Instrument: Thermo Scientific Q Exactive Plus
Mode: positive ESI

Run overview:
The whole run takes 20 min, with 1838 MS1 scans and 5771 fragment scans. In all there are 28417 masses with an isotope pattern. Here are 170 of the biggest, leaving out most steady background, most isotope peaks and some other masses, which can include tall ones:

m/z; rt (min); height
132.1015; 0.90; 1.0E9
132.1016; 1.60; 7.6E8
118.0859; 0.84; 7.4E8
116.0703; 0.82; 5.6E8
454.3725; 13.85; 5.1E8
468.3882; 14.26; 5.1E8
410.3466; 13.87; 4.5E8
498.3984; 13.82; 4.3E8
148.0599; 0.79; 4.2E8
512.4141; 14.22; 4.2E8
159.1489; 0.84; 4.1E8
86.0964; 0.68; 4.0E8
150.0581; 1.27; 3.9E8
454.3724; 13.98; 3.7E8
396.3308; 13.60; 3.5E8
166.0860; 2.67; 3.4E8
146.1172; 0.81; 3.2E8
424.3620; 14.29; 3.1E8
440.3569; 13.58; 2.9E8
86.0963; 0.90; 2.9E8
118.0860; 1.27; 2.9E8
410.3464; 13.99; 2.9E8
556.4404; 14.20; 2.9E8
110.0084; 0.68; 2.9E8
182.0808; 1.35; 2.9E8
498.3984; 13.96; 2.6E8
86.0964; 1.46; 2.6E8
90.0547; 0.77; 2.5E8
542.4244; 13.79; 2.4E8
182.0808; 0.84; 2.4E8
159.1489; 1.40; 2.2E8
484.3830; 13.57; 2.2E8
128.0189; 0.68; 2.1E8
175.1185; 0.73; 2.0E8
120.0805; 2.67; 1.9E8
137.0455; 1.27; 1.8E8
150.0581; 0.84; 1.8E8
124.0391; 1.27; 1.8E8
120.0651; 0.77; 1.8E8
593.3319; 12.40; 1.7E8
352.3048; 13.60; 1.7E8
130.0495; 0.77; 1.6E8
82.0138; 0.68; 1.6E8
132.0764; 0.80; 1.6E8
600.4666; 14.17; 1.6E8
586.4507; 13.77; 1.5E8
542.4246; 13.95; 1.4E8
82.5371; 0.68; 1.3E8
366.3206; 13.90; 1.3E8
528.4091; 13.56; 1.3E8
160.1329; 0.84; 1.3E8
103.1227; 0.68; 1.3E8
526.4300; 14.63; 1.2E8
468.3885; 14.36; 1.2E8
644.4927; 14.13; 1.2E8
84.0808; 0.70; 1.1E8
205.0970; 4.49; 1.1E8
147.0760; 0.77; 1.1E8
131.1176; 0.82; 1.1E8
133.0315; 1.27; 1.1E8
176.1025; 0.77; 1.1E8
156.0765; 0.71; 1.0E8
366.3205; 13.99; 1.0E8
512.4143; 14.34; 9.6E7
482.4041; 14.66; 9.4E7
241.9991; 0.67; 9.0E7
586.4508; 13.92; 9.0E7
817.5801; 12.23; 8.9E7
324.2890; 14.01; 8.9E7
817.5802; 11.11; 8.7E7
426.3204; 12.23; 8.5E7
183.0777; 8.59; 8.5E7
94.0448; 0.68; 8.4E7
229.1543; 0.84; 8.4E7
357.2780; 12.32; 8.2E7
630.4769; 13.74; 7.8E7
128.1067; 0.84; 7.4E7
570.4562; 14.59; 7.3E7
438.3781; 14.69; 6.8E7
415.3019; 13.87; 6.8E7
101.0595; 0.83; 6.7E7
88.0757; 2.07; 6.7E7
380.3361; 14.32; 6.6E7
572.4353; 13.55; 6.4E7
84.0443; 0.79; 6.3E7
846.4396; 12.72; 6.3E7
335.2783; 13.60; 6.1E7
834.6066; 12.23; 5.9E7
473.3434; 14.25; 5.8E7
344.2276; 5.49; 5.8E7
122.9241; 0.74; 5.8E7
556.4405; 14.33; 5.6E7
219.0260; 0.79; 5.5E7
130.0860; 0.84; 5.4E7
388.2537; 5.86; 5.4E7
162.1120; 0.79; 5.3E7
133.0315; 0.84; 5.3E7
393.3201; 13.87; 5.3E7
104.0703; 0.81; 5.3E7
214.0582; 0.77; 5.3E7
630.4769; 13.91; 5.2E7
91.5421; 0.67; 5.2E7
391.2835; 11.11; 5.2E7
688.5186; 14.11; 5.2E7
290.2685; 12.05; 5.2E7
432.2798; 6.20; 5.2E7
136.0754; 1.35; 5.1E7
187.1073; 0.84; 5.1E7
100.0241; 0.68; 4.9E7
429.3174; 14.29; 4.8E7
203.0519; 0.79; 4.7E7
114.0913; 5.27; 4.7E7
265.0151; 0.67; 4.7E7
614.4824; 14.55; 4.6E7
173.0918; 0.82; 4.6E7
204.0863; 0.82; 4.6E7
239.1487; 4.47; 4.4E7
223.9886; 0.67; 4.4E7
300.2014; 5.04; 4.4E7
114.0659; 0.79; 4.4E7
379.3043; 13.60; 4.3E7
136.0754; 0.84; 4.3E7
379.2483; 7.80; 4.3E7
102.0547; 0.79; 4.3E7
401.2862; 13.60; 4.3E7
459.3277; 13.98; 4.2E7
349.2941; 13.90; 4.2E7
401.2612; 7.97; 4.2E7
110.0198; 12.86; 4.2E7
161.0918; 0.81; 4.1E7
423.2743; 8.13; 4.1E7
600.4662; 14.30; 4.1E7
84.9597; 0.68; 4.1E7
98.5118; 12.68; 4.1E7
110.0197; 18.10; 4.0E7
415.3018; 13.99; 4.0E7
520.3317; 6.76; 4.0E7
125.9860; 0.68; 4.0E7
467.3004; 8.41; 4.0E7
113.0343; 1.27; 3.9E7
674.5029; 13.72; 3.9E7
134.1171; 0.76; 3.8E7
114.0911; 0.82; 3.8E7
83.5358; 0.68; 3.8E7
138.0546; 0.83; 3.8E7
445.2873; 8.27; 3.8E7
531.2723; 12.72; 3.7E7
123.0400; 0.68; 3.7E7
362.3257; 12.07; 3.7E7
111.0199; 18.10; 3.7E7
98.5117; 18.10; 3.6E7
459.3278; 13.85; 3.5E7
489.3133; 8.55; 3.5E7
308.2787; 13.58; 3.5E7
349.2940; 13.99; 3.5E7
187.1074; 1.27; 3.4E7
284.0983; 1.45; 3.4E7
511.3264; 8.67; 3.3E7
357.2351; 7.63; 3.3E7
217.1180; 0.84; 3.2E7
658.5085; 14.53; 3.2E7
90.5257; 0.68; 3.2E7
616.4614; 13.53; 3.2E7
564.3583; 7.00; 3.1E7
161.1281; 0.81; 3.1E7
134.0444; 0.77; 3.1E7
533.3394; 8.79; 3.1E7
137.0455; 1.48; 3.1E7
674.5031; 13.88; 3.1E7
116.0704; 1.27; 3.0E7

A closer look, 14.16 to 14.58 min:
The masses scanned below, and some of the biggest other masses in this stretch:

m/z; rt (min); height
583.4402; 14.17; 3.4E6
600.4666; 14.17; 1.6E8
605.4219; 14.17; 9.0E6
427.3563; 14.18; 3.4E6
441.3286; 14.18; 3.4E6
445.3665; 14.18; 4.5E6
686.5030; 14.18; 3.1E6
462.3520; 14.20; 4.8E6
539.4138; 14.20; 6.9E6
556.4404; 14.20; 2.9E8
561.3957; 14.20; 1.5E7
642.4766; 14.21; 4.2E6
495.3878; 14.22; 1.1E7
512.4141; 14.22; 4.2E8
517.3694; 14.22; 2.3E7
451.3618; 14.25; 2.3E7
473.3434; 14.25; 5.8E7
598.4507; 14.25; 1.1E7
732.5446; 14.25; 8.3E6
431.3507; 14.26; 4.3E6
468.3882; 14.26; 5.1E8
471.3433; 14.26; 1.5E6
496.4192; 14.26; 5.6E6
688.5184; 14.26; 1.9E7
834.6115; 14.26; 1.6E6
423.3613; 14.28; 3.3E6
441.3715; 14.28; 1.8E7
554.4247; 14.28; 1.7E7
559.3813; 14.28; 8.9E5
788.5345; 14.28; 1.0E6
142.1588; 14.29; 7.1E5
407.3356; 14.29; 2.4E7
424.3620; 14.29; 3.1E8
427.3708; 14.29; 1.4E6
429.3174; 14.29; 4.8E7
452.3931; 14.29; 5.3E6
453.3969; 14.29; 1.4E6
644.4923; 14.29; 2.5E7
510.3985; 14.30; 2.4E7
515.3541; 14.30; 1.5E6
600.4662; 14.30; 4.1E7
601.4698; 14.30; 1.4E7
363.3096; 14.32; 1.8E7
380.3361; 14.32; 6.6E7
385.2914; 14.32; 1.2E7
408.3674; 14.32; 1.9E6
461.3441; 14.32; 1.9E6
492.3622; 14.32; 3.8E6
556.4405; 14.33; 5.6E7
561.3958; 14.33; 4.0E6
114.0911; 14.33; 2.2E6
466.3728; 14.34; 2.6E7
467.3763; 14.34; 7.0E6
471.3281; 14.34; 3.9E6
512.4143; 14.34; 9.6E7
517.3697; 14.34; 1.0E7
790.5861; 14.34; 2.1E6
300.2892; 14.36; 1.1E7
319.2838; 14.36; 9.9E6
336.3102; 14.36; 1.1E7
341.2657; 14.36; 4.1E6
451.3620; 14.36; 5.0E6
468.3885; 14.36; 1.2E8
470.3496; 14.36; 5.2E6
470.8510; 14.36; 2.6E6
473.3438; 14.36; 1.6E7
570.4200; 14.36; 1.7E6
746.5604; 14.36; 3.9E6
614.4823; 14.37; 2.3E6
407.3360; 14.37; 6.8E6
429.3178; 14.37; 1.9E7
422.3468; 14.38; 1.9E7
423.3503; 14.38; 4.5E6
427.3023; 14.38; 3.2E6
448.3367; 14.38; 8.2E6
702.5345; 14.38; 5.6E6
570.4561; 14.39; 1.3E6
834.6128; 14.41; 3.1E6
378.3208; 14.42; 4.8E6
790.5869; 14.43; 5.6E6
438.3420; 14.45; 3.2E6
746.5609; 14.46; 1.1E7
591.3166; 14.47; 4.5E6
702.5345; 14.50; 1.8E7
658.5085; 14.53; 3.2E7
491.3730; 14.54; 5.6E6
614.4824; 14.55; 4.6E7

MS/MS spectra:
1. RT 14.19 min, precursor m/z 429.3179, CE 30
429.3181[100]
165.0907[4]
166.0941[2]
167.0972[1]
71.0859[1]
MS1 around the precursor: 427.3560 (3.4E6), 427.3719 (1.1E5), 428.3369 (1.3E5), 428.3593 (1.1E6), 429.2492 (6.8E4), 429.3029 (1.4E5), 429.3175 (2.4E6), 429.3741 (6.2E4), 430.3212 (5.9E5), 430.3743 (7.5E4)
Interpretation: C22H46NaO6+; most likely C22H46O6 as [M+Na]+. No structure assigned. Likely class: Organooxygen compounds. This ion alone may not settle the call.
Fragment ions: 71.0859: C5H11+; 165.0907: C10H13O2+; 429.3181: C22H46NaO6+ precursor

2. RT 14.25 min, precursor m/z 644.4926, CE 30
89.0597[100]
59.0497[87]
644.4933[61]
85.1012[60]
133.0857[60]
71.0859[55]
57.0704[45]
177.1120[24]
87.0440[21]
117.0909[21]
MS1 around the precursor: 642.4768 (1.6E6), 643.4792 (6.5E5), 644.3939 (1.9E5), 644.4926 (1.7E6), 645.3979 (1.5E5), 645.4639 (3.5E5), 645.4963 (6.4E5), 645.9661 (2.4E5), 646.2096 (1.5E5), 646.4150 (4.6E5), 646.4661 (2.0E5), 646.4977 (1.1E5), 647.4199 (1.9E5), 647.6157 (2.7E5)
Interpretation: C32H70NO11+; most likely C32H66O11 as [M+NH4]+. No structure assigned.
Fragment ions: 57.0704: C4H9+; 59.0497: C3H7O+; 71.0859: C5H11+; 85.1012: C6H13+; 87.0440: C4H7O2+; 89.0597: C4H9O2+; 117.0909: C6H13O2+; 133.0857: C6H13O3+; 177.1120: C8H17O4+; 644.4933: C32H70NO11+ precursor
Structure candidates for C32H66O11 [M+NH4]+, most likely first: CCCCCCCCCCOCC(C)OCC(C)OCCOCCOCCOCCOCCOCCOCCOCCO (in silico) 0.18; CCCCCCCCCCCCOCCOCCOCCOCCOCCOCCOCCOCCOCCOCCO 0.05; something else 0.77

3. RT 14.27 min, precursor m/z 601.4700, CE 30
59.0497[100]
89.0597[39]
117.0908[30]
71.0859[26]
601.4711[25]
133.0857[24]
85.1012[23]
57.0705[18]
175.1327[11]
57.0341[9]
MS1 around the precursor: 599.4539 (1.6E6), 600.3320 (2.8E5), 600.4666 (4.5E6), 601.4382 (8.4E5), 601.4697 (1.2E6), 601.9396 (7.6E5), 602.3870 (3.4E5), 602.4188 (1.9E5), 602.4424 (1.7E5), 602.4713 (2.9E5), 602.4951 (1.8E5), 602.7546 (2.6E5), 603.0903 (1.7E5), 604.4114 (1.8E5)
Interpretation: Tentatively CCCCCCCCCCOCC(C)OCC(C)OCCOCCOCCOCCOCCOCCOCCO or a related isomer (C30H62O10, [M+NH4]+). Likely class: Organooxygen compounds. What was isolated is the M+1 isotope of that ion. The spectrum may be mixed.

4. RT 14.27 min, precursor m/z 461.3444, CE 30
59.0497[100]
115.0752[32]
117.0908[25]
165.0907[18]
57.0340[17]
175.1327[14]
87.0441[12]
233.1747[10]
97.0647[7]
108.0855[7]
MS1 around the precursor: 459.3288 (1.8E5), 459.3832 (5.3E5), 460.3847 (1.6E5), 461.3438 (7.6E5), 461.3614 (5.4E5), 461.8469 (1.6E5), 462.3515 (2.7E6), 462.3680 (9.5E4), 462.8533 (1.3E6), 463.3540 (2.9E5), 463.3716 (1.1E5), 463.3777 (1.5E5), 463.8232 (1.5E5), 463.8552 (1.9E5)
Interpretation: Low-mass fragments fit 117.0908 C6H13O2+, 115.0752 C6H11O2+, 97.0647 C6H9O+, 87.0441 C4H7O2+, 59.0497 C3H7O+, 57.0340 C3H5O+.

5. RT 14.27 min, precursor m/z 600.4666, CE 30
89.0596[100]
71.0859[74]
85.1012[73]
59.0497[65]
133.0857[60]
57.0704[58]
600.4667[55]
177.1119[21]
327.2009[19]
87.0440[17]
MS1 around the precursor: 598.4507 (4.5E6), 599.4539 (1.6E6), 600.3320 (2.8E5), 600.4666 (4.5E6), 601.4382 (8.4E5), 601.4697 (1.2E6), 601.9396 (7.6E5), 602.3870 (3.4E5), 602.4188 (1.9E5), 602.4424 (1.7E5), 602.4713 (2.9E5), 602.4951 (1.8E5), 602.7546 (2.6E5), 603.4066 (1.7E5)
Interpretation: Tentatively CCCCCCCCCCOCC(C)OCC(C)OCCOCCOCCOCCOCCOCCOCCO or a related isomer (C30H62O10, [M+NH4]+). Likely class: Organooxygen compounds.
Fragment ions: 57.0704: C4H9+; 59.0497: C3H7O+; 71.0859: C5H11+; 85.1012: C6H13+; 87.0440: C4H7O2+; 89.0596: C4H9O2+; 133.0857: C6H13O3+; 177.1119: C8H17O4+; 327.2009: C14H31O8+; 600.4667: C30H66NO10+ precursor

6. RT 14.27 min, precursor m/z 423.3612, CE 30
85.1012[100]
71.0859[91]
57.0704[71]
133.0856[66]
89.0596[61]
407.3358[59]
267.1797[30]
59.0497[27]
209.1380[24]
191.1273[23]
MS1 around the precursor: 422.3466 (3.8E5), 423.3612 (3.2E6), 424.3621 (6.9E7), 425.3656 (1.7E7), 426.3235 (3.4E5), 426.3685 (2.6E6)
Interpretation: Low-mass fragments fit 133.0856 C6H13O3+, 89.0596 C4H9O2+, 85.1012 C6H13+, 71.0859 C5H11+, 59.0497 C3H7O+, 57.0704 C4H9+.

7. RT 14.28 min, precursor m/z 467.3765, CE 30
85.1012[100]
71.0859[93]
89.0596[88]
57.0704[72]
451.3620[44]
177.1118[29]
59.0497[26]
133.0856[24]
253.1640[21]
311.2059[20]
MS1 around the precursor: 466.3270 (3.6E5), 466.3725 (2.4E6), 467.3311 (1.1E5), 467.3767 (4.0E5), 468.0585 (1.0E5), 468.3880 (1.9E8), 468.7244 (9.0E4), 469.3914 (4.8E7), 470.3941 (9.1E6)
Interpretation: Low-mass fragments fit 133.0856 C6H13O3+, 89.0596 C4H9O2+, 85.1012 C6H13+, 71.0859 C5H11+, 59.0497 C3H7O+, 57.0704 C4H9+.

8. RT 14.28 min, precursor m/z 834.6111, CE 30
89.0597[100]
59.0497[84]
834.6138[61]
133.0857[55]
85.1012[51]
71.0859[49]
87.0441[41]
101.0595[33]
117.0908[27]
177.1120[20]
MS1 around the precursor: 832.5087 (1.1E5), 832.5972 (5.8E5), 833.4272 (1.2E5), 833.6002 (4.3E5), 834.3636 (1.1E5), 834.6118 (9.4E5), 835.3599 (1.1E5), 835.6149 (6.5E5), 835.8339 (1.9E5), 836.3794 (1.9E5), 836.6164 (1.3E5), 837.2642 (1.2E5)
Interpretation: Tentatively CCCCCCCCCCCCCOCCOCCOCCOCCOCCOCCOCCOCCOCCOCCOCCOCCOCCOCCO or a related isomer (C41H84O15, [M+NH4]+).
Fragment ions: 59.0497: C3H7O+; 71.0859: C5H11+; 85.1012: C6H13+; 87.0441: C4H7O2+; 89.0597: C4H9O2+; 101.0595: C5H9O2+; 117.0908: C6H13O2+; 133.0857: C6H13O3+; 177.1120: C8H17O4+; 834.6138: C41H88NO15+ precursor
Structure candidates for C41H84O15 [M+NH4]+, most likely first: CCCCCCCCCCCCCOCCOCCOCCOCCOCCOCCOCCOCCOCCOCCOCCOCCOCCOCCO 0.15; CCCCCCCCCCOCC(C)OCC(C)OCC(C)OCCOCCOCCOCCOCCOCCOCCOCCOCCOCCOCCO (in silico) 0.10; something else 0.75

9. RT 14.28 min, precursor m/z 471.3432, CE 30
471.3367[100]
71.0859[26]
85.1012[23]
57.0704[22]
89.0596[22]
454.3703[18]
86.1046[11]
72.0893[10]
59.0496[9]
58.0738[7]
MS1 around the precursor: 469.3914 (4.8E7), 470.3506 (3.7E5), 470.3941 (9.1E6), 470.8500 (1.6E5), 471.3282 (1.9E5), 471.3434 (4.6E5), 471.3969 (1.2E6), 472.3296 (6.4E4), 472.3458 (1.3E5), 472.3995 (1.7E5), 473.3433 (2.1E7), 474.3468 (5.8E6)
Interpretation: Candidate ion formulas, none certain: C25H47N2O6+ 0.09. Low-mass fragments fit 89.0596 C4H9O2+, 85.1012 C6H13+, 71.0859 C5H11+, 59.0496 C3H7O+, 57.0704 C4H9+. The spectrum may be mixed.

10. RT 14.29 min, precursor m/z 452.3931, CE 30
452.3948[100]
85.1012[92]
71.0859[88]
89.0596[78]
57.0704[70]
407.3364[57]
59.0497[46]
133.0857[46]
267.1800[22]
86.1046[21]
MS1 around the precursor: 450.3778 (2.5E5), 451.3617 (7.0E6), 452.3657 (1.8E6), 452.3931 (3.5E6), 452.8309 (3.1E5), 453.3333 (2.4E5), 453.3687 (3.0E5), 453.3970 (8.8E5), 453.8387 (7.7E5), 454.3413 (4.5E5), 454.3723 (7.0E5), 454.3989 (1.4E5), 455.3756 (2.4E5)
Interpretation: Ion formula probably C24H54NO6+.
Fragment ions: 57.0704: C4H9+; 59.0497: C3H7O+; 71.0859: C5H11+; 85.1012: C6H13+; 267.1800: C12H27O6+; 407.3364: C22H47O6+ (loss of C2H7N); 452.3948: C24H54NO6+ precursor

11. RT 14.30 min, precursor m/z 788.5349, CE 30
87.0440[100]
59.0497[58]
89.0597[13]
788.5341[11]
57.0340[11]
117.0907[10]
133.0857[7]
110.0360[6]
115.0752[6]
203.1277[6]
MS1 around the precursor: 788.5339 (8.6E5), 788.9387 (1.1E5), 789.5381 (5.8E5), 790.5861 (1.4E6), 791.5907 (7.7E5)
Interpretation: Ion formula probably C38H78NO15+. This spectrum alone may not be enough to confirm it.
Fragment ions: 57.0340: C3H5O+; 59.0497: C3H7O+; 87.0440: C4H7O2+; 89.0597: C4H9O2+; 115.0752: C6H11O2+; 117.0907: C6H13O2+; 133.0857: C6H13O3+; 203.1277: C10H19O4+; 788.5341: C38H78NO15+ precursor
Structure candidates for C38H74O15 [M+NH4]+, most likely first: CCCCCCCCCCCC(=O)OCCOCCOCCOCCOCCOCCOCCOCCOCCOCCOCCOCCOC(C)=O 0.08; CCCCCCCCCCCC(=O)OCCOCCOCCOCCOCCOCCOCCOCCOCCOCCOCCOCCC(=O)OC 0.04; something else 0.88

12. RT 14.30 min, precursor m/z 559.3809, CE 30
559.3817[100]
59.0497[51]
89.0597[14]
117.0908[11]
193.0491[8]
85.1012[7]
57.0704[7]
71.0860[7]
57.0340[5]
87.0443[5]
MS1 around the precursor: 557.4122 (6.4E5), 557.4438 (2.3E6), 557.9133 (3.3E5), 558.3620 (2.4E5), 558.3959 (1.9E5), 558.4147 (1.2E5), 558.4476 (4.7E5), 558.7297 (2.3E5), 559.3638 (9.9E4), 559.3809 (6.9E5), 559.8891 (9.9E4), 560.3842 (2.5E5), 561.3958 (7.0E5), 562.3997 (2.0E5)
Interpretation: Ion formula probably C28H56NaO9+. This ion alone may not settle the call.
Fragment ions: 57.0340: C3H5O+; 57.0704: C4H9+; 59.0497: C3H7O+; 71.0860: C5H11+; 85.1012: C6H13+; 87.0443: C4H7O2+; 89.0597: C4H9O2+; 117.0908: C6H13O2+; 193.0491: C10H9O4+; 559.3817: C28H56NaO9+ precursor

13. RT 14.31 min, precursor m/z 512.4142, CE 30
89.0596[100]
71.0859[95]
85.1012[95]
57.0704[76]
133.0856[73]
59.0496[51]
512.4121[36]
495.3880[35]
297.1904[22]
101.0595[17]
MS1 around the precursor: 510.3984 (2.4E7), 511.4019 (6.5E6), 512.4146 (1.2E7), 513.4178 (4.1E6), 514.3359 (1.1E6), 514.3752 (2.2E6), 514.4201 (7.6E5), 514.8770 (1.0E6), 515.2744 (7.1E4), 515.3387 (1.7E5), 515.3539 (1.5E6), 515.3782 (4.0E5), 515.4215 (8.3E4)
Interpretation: Tentatively Dodecylheptaglycol, CCCCCCCCCCCCOCCOCCOCCOCCOCCOCCOCCO or a related isomer (C26H54O8, [M+NH4]+). Likely class: Organooxygen compounds.
Fragment ions: 57.0704: C4H9+; 59.0496: C3H7O+; 71.0859: C5H11+; 85.1012: C6H13+; 89.0596: C4H9O2+; 101.0595: C5H9O2+; 133.0856: C6H13O3+; 297.1904: C13H29O7+; 495.3880: C26H55O8+ (loss of NH3); 512.4121: C26H58NO8+ precursor

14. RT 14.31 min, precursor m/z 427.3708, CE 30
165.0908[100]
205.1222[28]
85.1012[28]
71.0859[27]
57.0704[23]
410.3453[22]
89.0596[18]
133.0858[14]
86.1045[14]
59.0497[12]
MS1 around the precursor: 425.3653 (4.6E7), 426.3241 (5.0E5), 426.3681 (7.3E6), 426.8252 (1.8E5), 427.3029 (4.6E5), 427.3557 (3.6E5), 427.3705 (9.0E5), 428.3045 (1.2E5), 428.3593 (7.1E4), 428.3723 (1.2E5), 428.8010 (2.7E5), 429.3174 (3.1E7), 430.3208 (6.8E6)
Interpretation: Low-mass fragments fit 133.0858 C6H13O3+, 89.0596 C4H9O2+, 85.1012 C6H13+, 71.0859 C5H11+, 59.0497 C3H7O+, 57.0704 C4H9+. The spectrum may be mixed.

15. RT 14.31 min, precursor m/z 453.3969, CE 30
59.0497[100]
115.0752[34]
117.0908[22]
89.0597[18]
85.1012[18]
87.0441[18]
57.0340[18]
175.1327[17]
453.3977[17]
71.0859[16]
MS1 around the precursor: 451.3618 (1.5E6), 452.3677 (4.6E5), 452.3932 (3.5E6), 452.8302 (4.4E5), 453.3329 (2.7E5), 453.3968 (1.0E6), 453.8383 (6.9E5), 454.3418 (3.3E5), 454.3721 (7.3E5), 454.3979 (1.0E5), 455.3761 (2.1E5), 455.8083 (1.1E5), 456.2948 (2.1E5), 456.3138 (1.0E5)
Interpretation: Low-mass fragments fit 117.0908 C6H13O2+, 115.0752 C6H11O2+, 89.0597 C4H9O2+, 87.0441 C4H7O2+, 85.1012 C6H13+, 71.0859 C5H11+, 59.0497 C3H7O+, 57.0340 C3H5O+. The spectrum may be mixed.

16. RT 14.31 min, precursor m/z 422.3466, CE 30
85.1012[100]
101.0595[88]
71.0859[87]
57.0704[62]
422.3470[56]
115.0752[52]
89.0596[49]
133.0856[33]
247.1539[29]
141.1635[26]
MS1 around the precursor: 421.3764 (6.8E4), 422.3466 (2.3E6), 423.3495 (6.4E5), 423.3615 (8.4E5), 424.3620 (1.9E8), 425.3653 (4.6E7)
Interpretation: Ion formula probably C22H48NO6+.
Fragment ions: 57.0704: C4H9+; 71.0859: C5H11+; 85.1012: C6H13+; 101.0595: C5H9O2+; 115.0752: C6H11O2+; 141.1635: C10H21+; 422.3470: C22H48NO6+ precursor

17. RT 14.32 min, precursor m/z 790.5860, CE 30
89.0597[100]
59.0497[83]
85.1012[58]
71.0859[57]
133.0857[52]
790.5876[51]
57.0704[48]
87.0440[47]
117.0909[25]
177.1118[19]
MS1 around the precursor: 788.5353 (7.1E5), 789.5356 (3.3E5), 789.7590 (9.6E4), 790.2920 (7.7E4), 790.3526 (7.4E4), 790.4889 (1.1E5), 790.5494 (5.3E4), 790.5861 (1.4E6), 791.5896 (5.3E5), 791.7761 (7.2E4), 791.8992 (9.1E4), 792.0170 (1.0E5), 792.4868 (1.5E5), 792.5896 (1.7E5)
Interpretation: C39H84NO14+; most likely C39H80O14 as [M+NH4]+. No structure assigned.
Fragment ions: 57.0704: C4H9+; 59.0497: C3H7O+; 71.0859: C5H11+; 85.1012: C6H13+; 87.0440: C4H7O2+; 89.0597: C4H9O2+; 117.0909: C6H13O2+; 133.0857: C6H13O3+; 177.1118: C8H17O4+; 790.5876: C39H84NO14+ precursor
Structure candidates for C39H80O14 [M+NH4]+, most likely first: CCCCCCCCCCOCC(C)OCC(C)OCC(C)OCCOCCOCCOCCOCCOCCOCCOCCOCCOCCO (in silico) 0.15; CCCCCCCCCCCCCOCCOCCOCCOCCOCCOCCOCCOCCOCCOCCOCCOCCOCCO 0.03; something else 0.82

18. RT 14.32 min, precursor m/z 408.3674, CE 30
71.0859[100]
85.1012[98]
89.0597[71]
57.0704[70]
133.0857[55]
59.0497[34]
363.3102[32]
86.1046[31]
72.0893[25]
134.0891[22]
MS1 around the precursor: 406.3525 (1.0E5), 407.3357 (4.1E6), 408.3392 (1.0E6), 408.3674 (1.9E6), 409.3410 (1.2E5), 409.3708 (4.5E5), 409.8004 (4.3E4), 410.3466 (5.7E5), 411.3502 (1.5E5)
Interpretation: Tentatively 2-[2-[2-(2-tetradecoxyethoxy)ethoxy]ethoxy]ethanol, CCCCCCCCCCCCCCOCCOCCOCCOCCO or a related isomer (C22H46O5, [M+NH4]+).
Fragment ions: 57.0704: C4H9+; 59.0497: C3H7O+; 71.0859: C5H11+; 85.1012: C6H13+; 363.3102: C20H43O5+ (loss of C2H7N)
Structure candidates for C22H46O5 [M+NH4]+, most likely first: 2-[2-[2-(2-tetradecoxyethoxy)ethoxy]ethoxy]ethanol, CCCCCCCCCCCCCCOCCOCCOCCOCCO 0.38; 1-[2-[2-[2-(2-methoxyethoxy)ethoxy]ethoxy]ethoxy]tridecane, CCCCCCCCCCCCCOCCOCCOCCOCCOC 0.04; something else 0.58

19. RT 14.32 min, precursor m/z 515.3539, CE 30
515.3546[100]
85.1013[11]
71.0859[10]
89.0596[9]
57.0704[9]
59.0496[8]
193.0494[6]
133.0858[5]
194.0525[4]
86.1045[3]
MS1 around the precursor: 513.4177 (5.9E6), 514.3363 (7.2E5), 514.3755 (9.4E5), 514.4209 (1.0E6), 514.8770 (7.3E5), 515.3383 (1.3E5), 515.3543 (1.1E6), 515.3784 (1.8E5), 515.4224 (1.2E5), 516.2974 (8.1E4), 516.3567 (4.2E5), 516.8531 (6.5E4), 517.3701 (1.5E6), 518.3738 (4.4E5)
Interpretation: Low-mass fragments fit 133.0858 C6H13O3+, 89.0596 C4H9O2+, 85.1013 C6H13+, 71.0859 C5H11+, 59.0496 C3H7O+, 57.0704 C4H9+. The spectrum may be mixed.

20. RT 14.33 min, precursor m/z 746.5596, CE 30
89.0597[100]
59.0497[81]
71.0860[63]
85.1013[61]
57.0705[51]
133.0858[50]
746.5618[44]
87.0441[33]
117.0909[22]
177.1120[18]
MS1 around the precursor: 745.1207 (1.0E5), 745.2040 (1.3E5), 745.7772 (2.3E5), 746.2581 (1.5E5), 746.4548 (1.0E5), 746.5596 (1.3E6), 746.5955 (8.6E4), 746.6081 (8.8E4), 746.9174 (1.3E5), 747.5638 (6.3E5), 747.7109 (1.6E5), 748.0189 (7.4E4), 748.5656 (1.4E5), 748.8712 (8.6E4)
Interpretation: C37H80NO13+; most likely C37H76O13 as [M+NH4]+. No structure assigned.
Fragment ions: 57.0705: C4H9+; 59.0497: C3H7O+; 71.0860: C5H11+; 85.1013: C6H13+; 87.0441: C4H7O2+; 89.0597: C4H9O2+; 117.0909: C6H13O2+; 133.0858: C6H13O3+; 177.1120: C8H17O4+; 746.5618: C37H80NO13+ precursor
Structure candidates for C37H76O13 [M+NH4]+, most likely first: CCCCCCCCCCOCC(C)OCC(C)OCC(C)OCCOCCOCCOCCOCCOCCOCCOCCOCCO (in silico) 0.18; something else 0.82

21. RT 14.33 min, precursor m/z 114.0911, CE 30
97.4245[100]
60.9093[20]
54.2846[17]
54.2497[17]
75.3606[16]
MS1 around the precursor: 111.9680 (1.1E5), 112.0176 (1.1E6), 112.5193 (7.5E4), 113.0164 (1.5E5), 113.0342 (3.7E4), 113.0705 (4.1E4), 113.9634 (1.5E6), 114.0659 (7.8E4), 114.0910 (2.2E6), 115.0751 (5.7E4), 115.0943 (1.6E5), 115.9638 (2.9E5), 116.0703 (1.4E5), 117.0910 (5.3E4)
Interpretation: Ion formula probably C6H12NO+. This scan alone may not settle the call. Some main peaks are unassigned, so the spectrum may be mixed.

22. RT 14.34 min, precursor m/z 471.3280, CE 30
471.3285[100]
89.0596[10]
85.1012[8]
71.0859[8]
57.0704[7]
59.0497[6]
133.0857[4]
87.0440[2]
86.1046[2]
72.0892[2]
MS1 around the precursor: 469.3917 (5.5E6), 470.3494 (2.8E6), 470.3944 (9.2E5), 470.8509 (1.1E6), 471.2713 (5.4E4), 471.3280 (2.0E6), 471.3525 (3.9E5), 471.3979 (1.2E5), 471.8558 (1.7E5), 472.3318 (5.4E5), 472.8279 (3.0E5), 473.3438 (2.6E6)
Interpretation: Candidate ion formulas, none certain: C24H48NaO7+ 0.26. Low-mass fragments fit 133.0857 C6H13O3+, 89.0596 C4H9O2+, 87.0440 C4H7O2+, 85.1012 C6H13+, 71.0859 C5H11+, 59.0497 C3H7O+, 57.0704 C4H9+.

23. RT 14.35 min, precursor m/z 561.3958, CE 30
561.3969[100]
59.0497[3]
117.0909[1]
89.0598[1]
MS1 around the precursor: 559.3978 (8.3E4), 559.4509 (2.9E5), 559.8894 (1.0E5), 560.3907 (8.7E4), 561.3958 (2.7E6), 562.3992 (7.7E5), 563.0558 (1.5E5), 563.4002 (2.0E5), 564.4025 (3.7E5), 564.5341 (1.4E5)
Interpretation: Tentatively CCCCCCCCCCOCC(C)OCC(C)OCCOCCOCCOCCOCCOCCO or a related isomer (C28H58O9, [M+Na]+). Likely class: Organooxygen compounds. This ion alone may not settle the call.
Fragment ions: 59.0497: C3H7O+; 89.0598: C4H9O2+; 117.0909: C6H13O2+; 561.3969: C28H58NaO9+ precursor

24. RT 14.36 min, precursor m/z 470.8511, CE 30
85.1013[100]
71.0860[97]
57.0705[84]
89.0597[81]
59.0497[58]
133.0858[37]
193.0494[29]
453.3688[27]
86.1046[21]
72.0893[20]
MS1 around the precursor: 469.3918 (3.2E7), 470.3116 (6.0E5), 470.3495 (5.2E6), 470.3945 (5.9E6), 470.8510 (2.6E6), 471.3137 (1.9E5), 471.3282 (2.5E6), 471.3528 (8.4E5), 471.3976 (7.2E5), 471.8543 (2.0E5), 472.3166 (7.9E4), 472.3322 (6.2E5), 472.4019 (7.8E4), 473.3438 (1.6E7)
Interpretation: Low-mass fragments fit 133.0858 C6H13O3+, 89.0597 C4H9O2+, 85.1013 C6H13+, 71.0860 C5H11+, 59.0497 C3H7O+, 57.0705 C4H9+. The spectrum may be mixed.

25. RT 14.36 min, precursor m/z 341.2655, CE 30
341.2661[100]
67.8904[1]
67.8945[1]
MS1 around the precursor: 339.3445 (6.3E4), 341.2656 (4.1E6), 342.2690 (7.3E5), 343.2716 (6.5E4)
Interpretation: Ion formula C18H38NaO4+; adduct and structure open. This ion alone may not settle the call.

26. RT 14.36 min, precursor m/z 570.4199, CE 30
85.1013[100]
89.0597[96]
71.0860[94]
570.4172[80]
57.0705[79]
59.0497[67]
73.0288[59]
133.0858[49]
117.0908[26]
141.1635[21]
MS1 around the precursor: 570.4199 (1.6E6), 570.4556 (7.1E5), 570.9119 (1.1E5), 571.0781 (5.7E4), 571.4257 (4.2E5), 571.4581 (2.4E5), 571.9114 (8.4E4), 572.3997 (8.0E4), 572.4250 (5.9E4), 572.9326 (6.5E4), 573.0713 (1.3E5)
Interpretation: C28H60NO10+; most likely C28H56O10 as [M+NH4]+. No structure assigned. Likely class: Carboxylic acids and derivatives.
Fragment ions: 57.0705: C4H9+; 59.0497: C3H7O+; 71.0860: C5H11+; 73.0288: C3H5O2+; 85.1013: C6H13+; 89.0597: C4H9O2+; 117.0908: C6H13O2+; 133.0858: C6H13O3+; 141.1635: C10H21+; 570.4172: C28H60NO10+ precursor

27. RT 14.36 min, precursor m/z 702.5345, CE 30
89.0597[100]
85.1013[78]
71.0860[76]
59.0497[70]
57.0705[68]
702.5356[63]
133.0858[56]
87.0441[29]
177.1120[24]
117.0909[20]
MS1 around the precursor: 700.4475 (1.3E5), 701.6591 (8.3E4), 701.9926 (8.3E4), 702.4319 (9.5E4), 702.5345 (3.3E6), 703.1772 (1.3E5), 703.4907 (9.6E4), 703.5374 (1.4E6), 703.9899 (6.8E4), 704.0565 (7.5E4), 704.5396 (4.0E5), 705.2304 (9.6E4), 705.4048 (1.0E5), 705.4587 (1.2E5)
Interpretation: C35H76NO12+; most likely C35H72O12 as [M+NH4]+. No structure assigned. Likely class: Organooxygen compounds.
Fragment ions: 57.0705: C4H9+; 59.0497: C3H7O+; 71.0860: C5H11+; 85.1013: C6H13+; 87.0441: C4H7O2+; 89.0597: C4H9O2+; 117.0909: C6H13O2+; 133.0858: C6H13O3+; 177.1120: C8H17O4+; 702.5356: C35H76NO12+ precursor
Structure candidates for C35H72O12 [M+NH4]+, most likely first: CCCCCCCCCCOCC(C)OCC(C)OCC(C)OCCOCCOCCOCCOCCOCCOCCOCCO (in silico) 0.15; CCCCCCCCCCCCCOCCOCCOCCOCCOCCOCCOCCOCCOCCOCCOCCO 0.04; something else 0.81

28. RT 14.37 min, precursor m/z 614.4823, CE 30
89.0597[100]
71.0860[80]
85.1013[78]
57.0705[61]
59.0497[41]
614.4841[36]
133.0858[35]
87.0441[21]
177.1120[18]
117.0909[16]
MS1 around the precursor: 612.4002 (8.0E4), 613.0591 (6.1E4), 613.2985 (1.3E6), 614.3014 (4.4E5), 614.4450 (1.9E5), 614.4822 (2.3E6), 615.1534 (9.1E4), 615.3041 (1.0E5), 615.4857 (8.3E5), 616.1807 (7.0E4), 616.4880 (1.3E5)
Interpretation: Tentatively CCCCCCCCCCOCC(C)OCC(C)OCC(C)OCCOCCOCCOCCOCCOCCO or a related isomer (C31H64O10, [M+NH4]+). Likely class: Organooxygen compounds.
Fragment ions: 57.0705: C4H9+; 59.0497: C3H7O+; 71.0860: C5H11+; 85.1013: C6H13+; 87.0441: C4H7O2+; 89.0597: C4H9O2+; 117.0909: C6H13O2+; 133.0858: C6H13O3+; 177.1120: C8H17O4+; 614.4841: C31H68NO10+ precursor

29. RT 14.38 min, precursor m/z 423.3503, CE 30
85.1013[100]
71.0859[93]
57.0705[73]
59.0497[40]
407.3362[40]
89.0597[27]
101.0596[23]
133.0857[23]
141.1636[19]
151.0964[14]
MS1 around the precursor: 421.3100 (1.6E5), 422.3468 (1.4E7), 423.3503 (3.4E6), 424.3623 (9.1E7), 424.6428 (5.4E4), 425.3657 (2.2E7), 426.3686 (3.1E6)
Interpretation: Low-mass fragments fit 151.0964 C6H15O4+, 141.1636 C10H21+, 133.0857 C6H13O3+, 101.0596 C5H9O2+, 89.0597 C4H9O2+, 85.1013 C6H13+, 71.0859 C5H11+, 59.0497 C3H7O+, 57.0705 C4H9+.

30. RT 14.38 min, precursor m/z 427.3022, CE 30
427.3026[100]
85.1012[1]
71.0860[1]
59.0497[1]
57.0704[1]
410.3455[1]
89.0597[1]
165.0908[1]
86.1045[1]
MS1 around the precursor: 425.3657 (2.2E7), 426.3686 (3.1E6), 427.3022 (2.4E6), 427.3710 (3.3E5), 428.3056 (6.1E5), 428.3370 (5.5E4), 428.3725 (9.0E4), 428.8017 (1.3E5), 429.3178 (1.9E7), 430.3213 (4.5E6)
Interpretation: Ion formula probably C22H44NaO6+.
Fragment ions: 57.0704: C4H9+; 59.0497: C3H7O+; 71.0860: C5H11+; 85.1012: C6H13+; 165.0908: C10H13O2+; 427.3026: C22H44NaO6+ precursor

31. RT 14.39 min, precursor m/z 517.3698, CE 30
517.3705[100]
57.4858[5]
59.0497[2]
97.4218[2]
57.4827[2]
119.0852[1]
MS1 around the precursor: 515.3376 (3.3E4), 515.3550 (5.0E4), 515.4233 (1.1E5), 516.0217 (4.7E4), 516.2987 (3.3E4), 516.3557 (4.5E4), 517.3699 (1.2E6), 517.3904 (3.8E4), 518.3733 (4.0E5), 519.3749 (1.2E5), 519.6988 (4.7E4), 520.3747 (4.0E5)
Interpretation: Comes out with scan 13, and together they fit one molecule, C26H54O8, as [M+NH4]+ there and [M+Na]+ here. That would make the ion C26H54NaO8+.

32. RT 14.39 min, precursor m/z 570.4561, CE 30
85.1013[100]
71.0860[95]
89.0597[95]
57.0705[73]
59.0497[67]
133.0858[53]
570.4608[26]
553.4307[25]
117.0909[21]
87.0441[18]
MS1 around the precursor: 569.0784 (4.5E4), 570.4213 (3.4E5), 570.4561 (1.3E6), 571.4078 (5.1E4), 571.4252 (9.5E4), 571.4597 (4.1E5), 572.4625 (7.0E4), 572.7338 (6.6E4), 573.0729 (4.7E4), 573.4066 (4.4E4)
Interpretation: C29H64NO9+; most likely C29H60O9 as [M+NH4]+. No structure assigned. Likely class: Organooxygen compounds.
Fragment ions: 57.0705: C4H9+; 59.0497: C3H7O+; 71.0860: C5H11+; 85.1013: C6H13+; 87.0441: C4H7O2+; 89.0597: C4H9O2+; 117.0909: C6H13O2+; 133.0858: C6H13O3+; 553.4307: C29H61O9+ (loss of NH3); 570.4608: C29H64NO9+ precursor
Structure candidates for C29H60O9 [M+NH4]+, most likely first: CCCCCCCCCCOCC(C)OCC(C)OCC(C)OCCOCCOCCOCCOCCO (in silico) 0.21; something else 0.79

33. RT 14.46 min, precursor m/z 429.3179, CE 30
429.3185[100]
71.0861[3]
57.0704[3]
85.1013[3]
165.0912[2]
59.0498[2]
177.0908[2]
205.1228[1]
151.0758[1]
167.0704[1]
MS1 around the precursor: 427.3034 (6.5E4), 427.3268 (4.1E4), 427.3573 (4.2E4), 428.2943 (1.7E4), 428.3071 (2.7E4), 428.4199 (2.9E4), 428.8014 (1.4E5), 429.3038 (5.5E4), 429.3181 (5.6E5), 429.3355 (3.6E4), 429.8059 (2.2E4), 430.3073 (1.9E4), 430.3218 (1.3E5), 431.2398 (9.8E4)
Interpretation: C22H46NaO6+; most likely C22H46O6 as [M+Na]+. No structure assigned. This ion alone may not settle the call.
Fragment ions: 57.0704: C4H9+; 59.0498: C3H7O+; 71.0861: C5H11+; 85.1013: C6H13+; 151.0758: C9H11O2+; 165.0912: C10H13O2+; 429.3185: C22H46NaO6+ precursor

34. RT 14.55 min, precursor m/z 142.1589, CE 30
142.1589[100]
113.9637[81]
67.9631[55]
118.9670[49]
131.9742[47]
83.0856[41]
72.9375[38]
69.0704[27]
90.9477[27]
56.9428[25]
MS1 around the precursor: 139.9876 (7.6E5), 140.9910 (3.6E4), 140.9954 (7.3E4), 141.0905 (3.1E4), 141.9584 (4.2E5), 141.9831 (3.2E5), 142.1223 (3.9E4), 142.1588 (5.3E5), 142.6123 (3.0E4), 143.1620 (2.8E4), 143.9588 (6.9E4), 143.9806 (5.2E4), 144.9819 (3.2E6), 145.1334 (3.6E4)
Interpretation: Ion formula probably C9H20N+. Some main peaks are unassigned, so the spectrum may be mixed. The spectrum may be mixed.

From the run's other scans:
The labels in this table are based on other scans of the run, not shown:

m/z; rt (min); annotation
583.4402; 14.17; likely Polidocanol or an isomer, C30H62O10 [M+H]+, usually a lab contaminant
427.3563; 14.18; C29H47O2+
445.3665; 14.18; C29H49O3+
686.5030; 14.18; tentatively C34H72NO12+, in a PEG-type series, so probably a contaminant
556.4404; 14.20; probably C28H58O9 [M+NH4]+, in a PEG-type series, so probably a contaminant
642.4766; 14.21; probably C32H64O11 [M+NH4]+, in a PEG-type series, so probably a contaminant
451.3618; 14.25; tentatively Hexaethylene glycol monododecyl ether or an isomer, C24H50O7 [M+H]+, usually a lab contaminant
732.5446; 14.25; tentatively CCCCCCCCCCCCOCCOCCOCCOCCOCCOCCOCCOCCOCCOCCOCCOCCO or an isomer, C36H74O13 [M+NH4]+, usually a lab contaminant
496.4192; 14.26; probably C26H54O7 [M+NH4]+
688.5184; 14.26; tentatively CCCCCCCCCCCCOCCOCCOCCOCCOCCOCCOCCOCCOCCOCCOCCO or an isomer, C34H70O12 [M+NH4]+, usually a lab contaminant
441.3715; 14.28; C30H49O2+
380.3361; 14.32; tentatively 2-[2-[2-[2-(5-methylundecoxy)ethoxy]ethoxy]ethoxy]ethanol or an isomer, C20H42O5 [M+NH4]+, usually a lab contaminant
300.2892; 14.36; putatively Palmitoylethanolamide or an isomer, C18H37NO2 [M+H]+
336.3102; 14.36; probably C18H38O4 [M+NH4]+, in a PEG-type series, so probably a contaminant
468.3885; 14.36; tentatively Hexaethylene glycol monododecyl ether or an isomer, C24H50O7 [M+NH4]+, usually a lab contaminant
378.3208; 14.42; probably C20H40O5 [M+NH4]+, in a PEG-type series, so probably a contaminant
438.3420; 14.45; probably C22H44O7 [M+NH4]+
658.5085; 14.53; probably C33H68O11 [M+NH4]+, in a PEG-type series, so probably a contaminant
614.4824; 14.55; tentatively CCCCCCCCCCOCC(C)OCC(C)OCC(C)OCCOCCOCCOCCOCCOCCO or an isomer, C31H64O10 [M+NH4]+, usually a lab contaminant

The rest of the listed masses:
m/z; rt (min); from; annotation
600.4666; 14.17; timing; probably [M+NH4]+ of the molecule that gives 583.4402 (likely Polidocanol or an isomer), usually a lab contaminant
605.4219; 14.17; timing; probably [M+Na]+ of the molecule that gives 583.4402 (likely Polidocanol or an isomer), usually a lab contaminant
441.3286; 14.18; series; likely a PEG-type polymer or detergent, in a series with steps of C2H4O
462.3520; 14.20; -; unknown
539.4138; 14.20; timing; probably [M+H]+ of the molecule that gives 556.4404 (C28H58O9), in a PEG-type series, so probably a contaminant
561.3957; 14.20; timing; probably [M+Na]+ of the molecule that gives 556.4404 (C28H58O9), in a PEG-type series, so probably a contaminant
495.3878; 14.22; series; likely a PEG-type polymer or detergent, in a series with steps of C2H4O
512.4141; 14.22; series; likely a PEG-type polymer or detergent, in a series with steps of C2H4O
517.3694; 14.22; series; likely a PEG-type polymer or detergent, in a series with steps of C2H4O
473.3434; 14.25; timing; probably [M+Na]+ of the molecule that gives 451.3618 (tentatively Hexaethylene glycol monododecyl ether or an isomer), usually a lab contaminant
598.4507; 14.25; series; likely a PEG-type polymer or detergent, in a series with steps of C2H4O
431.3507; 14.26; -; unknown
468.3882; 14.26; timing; probably [M+NH4]+ of the molecule that gives 451.3618 (tentatively Hexaethylene glycol monododecyl ether or an isomer), usually a lab contaminant
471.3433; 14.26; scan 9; unknown
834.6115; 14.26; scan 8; tentatively CCCCCCCCCCCCCOCCOCCOCCOCCOCCOCCOCCOCCOCCOCCOCCOCCOCCOCCO or an isomer, C41H84O15 [M+NH4]+, usually a lab contaminant
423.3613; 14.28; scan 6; unknown
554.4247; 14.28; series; likely a PEG-type polymer or detergent, in a series with steps of C2H4O
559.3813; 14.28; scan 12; tentatively C28H56NaO9+
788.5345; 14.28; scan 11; tentatively C38H78NO15+
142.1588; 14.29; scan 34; tentatively C9H20N+ (the spectrum may be mixed)
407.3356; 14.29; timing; probably [M+H]+ of the molecule that gives 429.3174 (C22H46O6), in a PEG-type series, so probably a contaminant
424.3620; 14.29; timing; probably [M+NH4]+ of the molecule that gives 429.3174 (C22H46O6), in a PEG-type series, so probably a contaminant
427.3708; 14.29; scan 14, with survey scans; probably an isotope peak of 424.3620
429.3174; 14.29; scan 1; probably C22H46O6 [M+Na]+, in a PEG-type series, so probably a contaminant
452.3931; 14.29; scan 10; tentatively C24H54NO6+
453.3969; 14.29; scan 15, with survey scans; probably an isotope peak of 452.3931
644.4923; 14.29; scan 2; probably C32H66O11 [M+NH4]+, in a PEG-type series, so probably a contaminant
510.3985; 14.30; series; likely a PEG-type polymer or detergent, in a series with steps of C2H4O
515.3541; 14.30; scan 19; unknown
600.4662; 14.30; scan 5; tentatively CCCCCCCCCCOCC(C)OCC(C)OCCOCCOCCOCCOCCOCCOCCO or an isomer, C30H62O10 [M+NH4]+, usually a lab contaminant
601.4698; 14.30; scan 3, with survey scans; probably an isotope peak of 600.4662
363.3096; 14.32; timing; probably [M+H]+ of the molecule that gives 380.3361 (C20H42O5), usually a lab contaminant
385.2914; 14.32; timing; probably [M+Na]+ of the molecule that gives 380.3361 (C20H42O5), usually a lab contaminant
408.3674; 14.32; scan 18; tentatively 2-[2-[2-(2-tetradecoxyethoxy)ethoxy]ethoxy]ethanol or an isomer, C22H46O5 [M+NH4]+, usually a lab contaminant
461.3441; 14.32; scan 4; unknown
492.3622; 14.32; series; likely a PEG-type polymer or detergent, in a series with steps of C2H4O
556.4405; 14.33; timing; probably [M+NH4]+ of the molecule that gives 561.3958 (tentatively CCCCCCCCCCOCC(C)OCC(C)OCCOCCOCCOCCOCCOCCO or an isomer), usually a lab contaminant
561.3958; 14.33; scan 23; tentatively CCCCCCCCCCOCC(C)OCC(C)OCCOCCOCCOCCOCCOCCO or an isomer, C28H58O9 [M+Na]+, usually a lab contaminant
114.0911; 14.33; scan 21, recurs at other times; tentatively C6H12NO+ (the spectrum may be mixed) (perhaps background, or a peak's tail)
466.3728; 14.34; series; likely a PEG-type polymer or detergent, in a series with steps of C2H4O
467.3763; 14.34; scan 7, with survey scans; probably an isotope peak of 466.3728
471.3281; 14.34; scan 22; unknown
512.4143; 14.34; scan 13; tentatively Dodecylheptaglycol or an isomer, C26H54O8 [M+NH4]+, usually a lab contaminant
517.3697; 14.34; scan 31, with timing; probably [M+Na]+ of the molecule that gives 512.4143 (tentatively Dodecylheptaglycol or an isomer), usually a lab contaminant
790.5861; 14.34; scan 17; probably C39H80O14 [M+NH4]+
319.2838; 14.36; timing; probably [M+H]+ of the molecule that gives 336.3102 (C18H38O4), in a PEG-type series, so probably a contaminant
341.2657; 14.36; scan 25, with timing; probably [M+Na]+ of the molecule that gives 336.3102 (C18H38O4), in a PEG-type series, so probably a contaminant
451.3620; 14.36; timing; probably [M+H]+ of the molecule that gives 468.3885 (tentatively Hexaethylene glycol monododecyl ether or an isomer), usually a lab contaminant
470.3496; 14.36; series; likely a PEG-type polymer or detergent, in a series with steps of C2H4O
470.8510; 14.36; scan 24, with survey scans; probably an isotope peak of 470.3496
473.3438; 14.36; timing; probably [M+Na]+ of the molecule that gives 468.3885 (tentatively Hexaethylene glycol monododecyl ether or an isomer), usually a lab contaminant
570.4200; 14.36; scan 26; probably C28H56O10 [M+NH4]+
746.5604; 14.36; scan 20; probably C37H76O13 [M+NH4]+, in a PEG-type series, so probably a contaminant
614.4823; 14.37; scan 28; tentatively CCCCCCCCCCOCC(C)OCC(C)OCC(C)OCCOCCOCCOCCOCCOCCO or an isomer, C31H64O10 [M+NH4]+, usually a lab contaminant
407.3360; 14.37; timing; probably [M+H]+ of the molecule that gives 429.3178 (C22H46O6), in a PEG-type series, so probably a contaminant
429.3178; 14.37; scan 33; probably C22H46O6 [M+Na]+, in a PEG-type series, so probably a contaminant
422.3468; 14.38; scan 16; tentatively C22H48NO6+, in a PEG-type series, so probably a contaminant
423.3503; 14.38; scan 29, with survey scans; probably an isotope peak of 422.3468
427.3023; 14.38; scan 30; tentatively C22H44NaO6+
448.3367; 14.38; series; likely a PEG-type polymer or detergent, in a series with steps of C2H4O
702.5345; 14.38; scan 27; probably C35H72O12 [M+NH4]+, in a PEG-type series, so probably a contaminant
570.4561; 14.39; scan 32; probably C29H60O9 [M+NH4]+
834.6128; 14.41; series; likely a PEG-type polymer or detergent, in a series with steps of C2H4O
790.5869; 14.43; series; likely a PEG-type polymer or detergent, in a series with steps of C2H4O
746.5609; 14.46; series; likely a PEG-type polymer or detergent, in a series with steps of C2H4O
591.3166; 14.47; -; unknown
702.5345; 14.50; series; likely a PEG-type polymer or detergent, in a series with steps of C2H4O
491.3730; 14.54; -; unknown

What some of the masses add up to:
- At 14.17 min, 3 masses probably come from one molecule, likely Polidocanol or an isomer (C30H62O10), usually a lab contaminant: 583.4402 [M+H]+, 605.4219 [M+Na]+ and 600.4666 [M+NH4]+.
- At 14.20 min, 3 masses probably come from one molecule, C28H58O9, in a PEG-type series, so probably a contaminant: 556.4404 [M+NH4]+, 539.4138 [M+H]+ and 561.3957 [M+Na]+.
- At 14.25 min, 3 masses probably come from one molecule, tentatively Hexaethylene glycol monododecyl ether or an isomer (C24H50O7), usually a lab contaminant: 451.3618 [M+H]+, 473.3434 [M+Na]+ and 468.3882 [M+NH4]+.
- At 14.29 min, 3 masses probably come from one molecule, C22H46O6, in a PEG-type series, so probably a contaminant: 429.3174 [M+Na]+, 407.3356 [M+H]+ and 424.3620 [M+NH4]+.
- At 14.32 min, 3 masses probably come from one molecule, tentatively 2-[2-[2-[2-(5-methylundecoxy)ethoxy]ethoxy]ethoxy]ethanol or an isomer (C20H42O5), usually a lab contaminant: 380.3361 [M+NH4]+, 363.3096 [M+H]+ and 385.2914 [M+Na]+.
- At 14.33 min, 2 masses probably come from one molecule, tentatively CCCCCCCCCCOCC(C)OCC(C)OCCOCCOCCOCCOCCOCCO or an isomer (C28H58O9), usually a lab contaminant: 561.3958 [M+Na]+ and 556.4405 [M+NH4]+.
- At 14.34 min, 2 masses probably come from one molecule, tentatively Dodecylheptaglycol or an isomer (C26H54O8), usually a lab contaminant: 512.4143 [M+NH4]+ and 517.3697 [M+Na]+.
- At 14.36 min, 3 masses probably come from one molecule, tentatively Hexaethylene glycol monododecyl ether or an isomer (C24H50O7), usually a lab contaminant: 468.3885 [M+NH4]+, 451.3620 [M+H]+ and 473.3438 [M+Na]+.
- At 14.36 min, 3 masses probably come from one molecule, C18H38O4, in a PEG-type series, so probably a contaminant: 336.3102 [M+NH4]+, 319.2838 [M+H]+ and 341.2657 [M+Na]+.
- At 14.37 min, 2 masses probably come from one molecule, C22H46O6, in a PEG-type series, so probably a contaminant: 429.3178 [M+Na]+ and 407.3360 [M+H]+.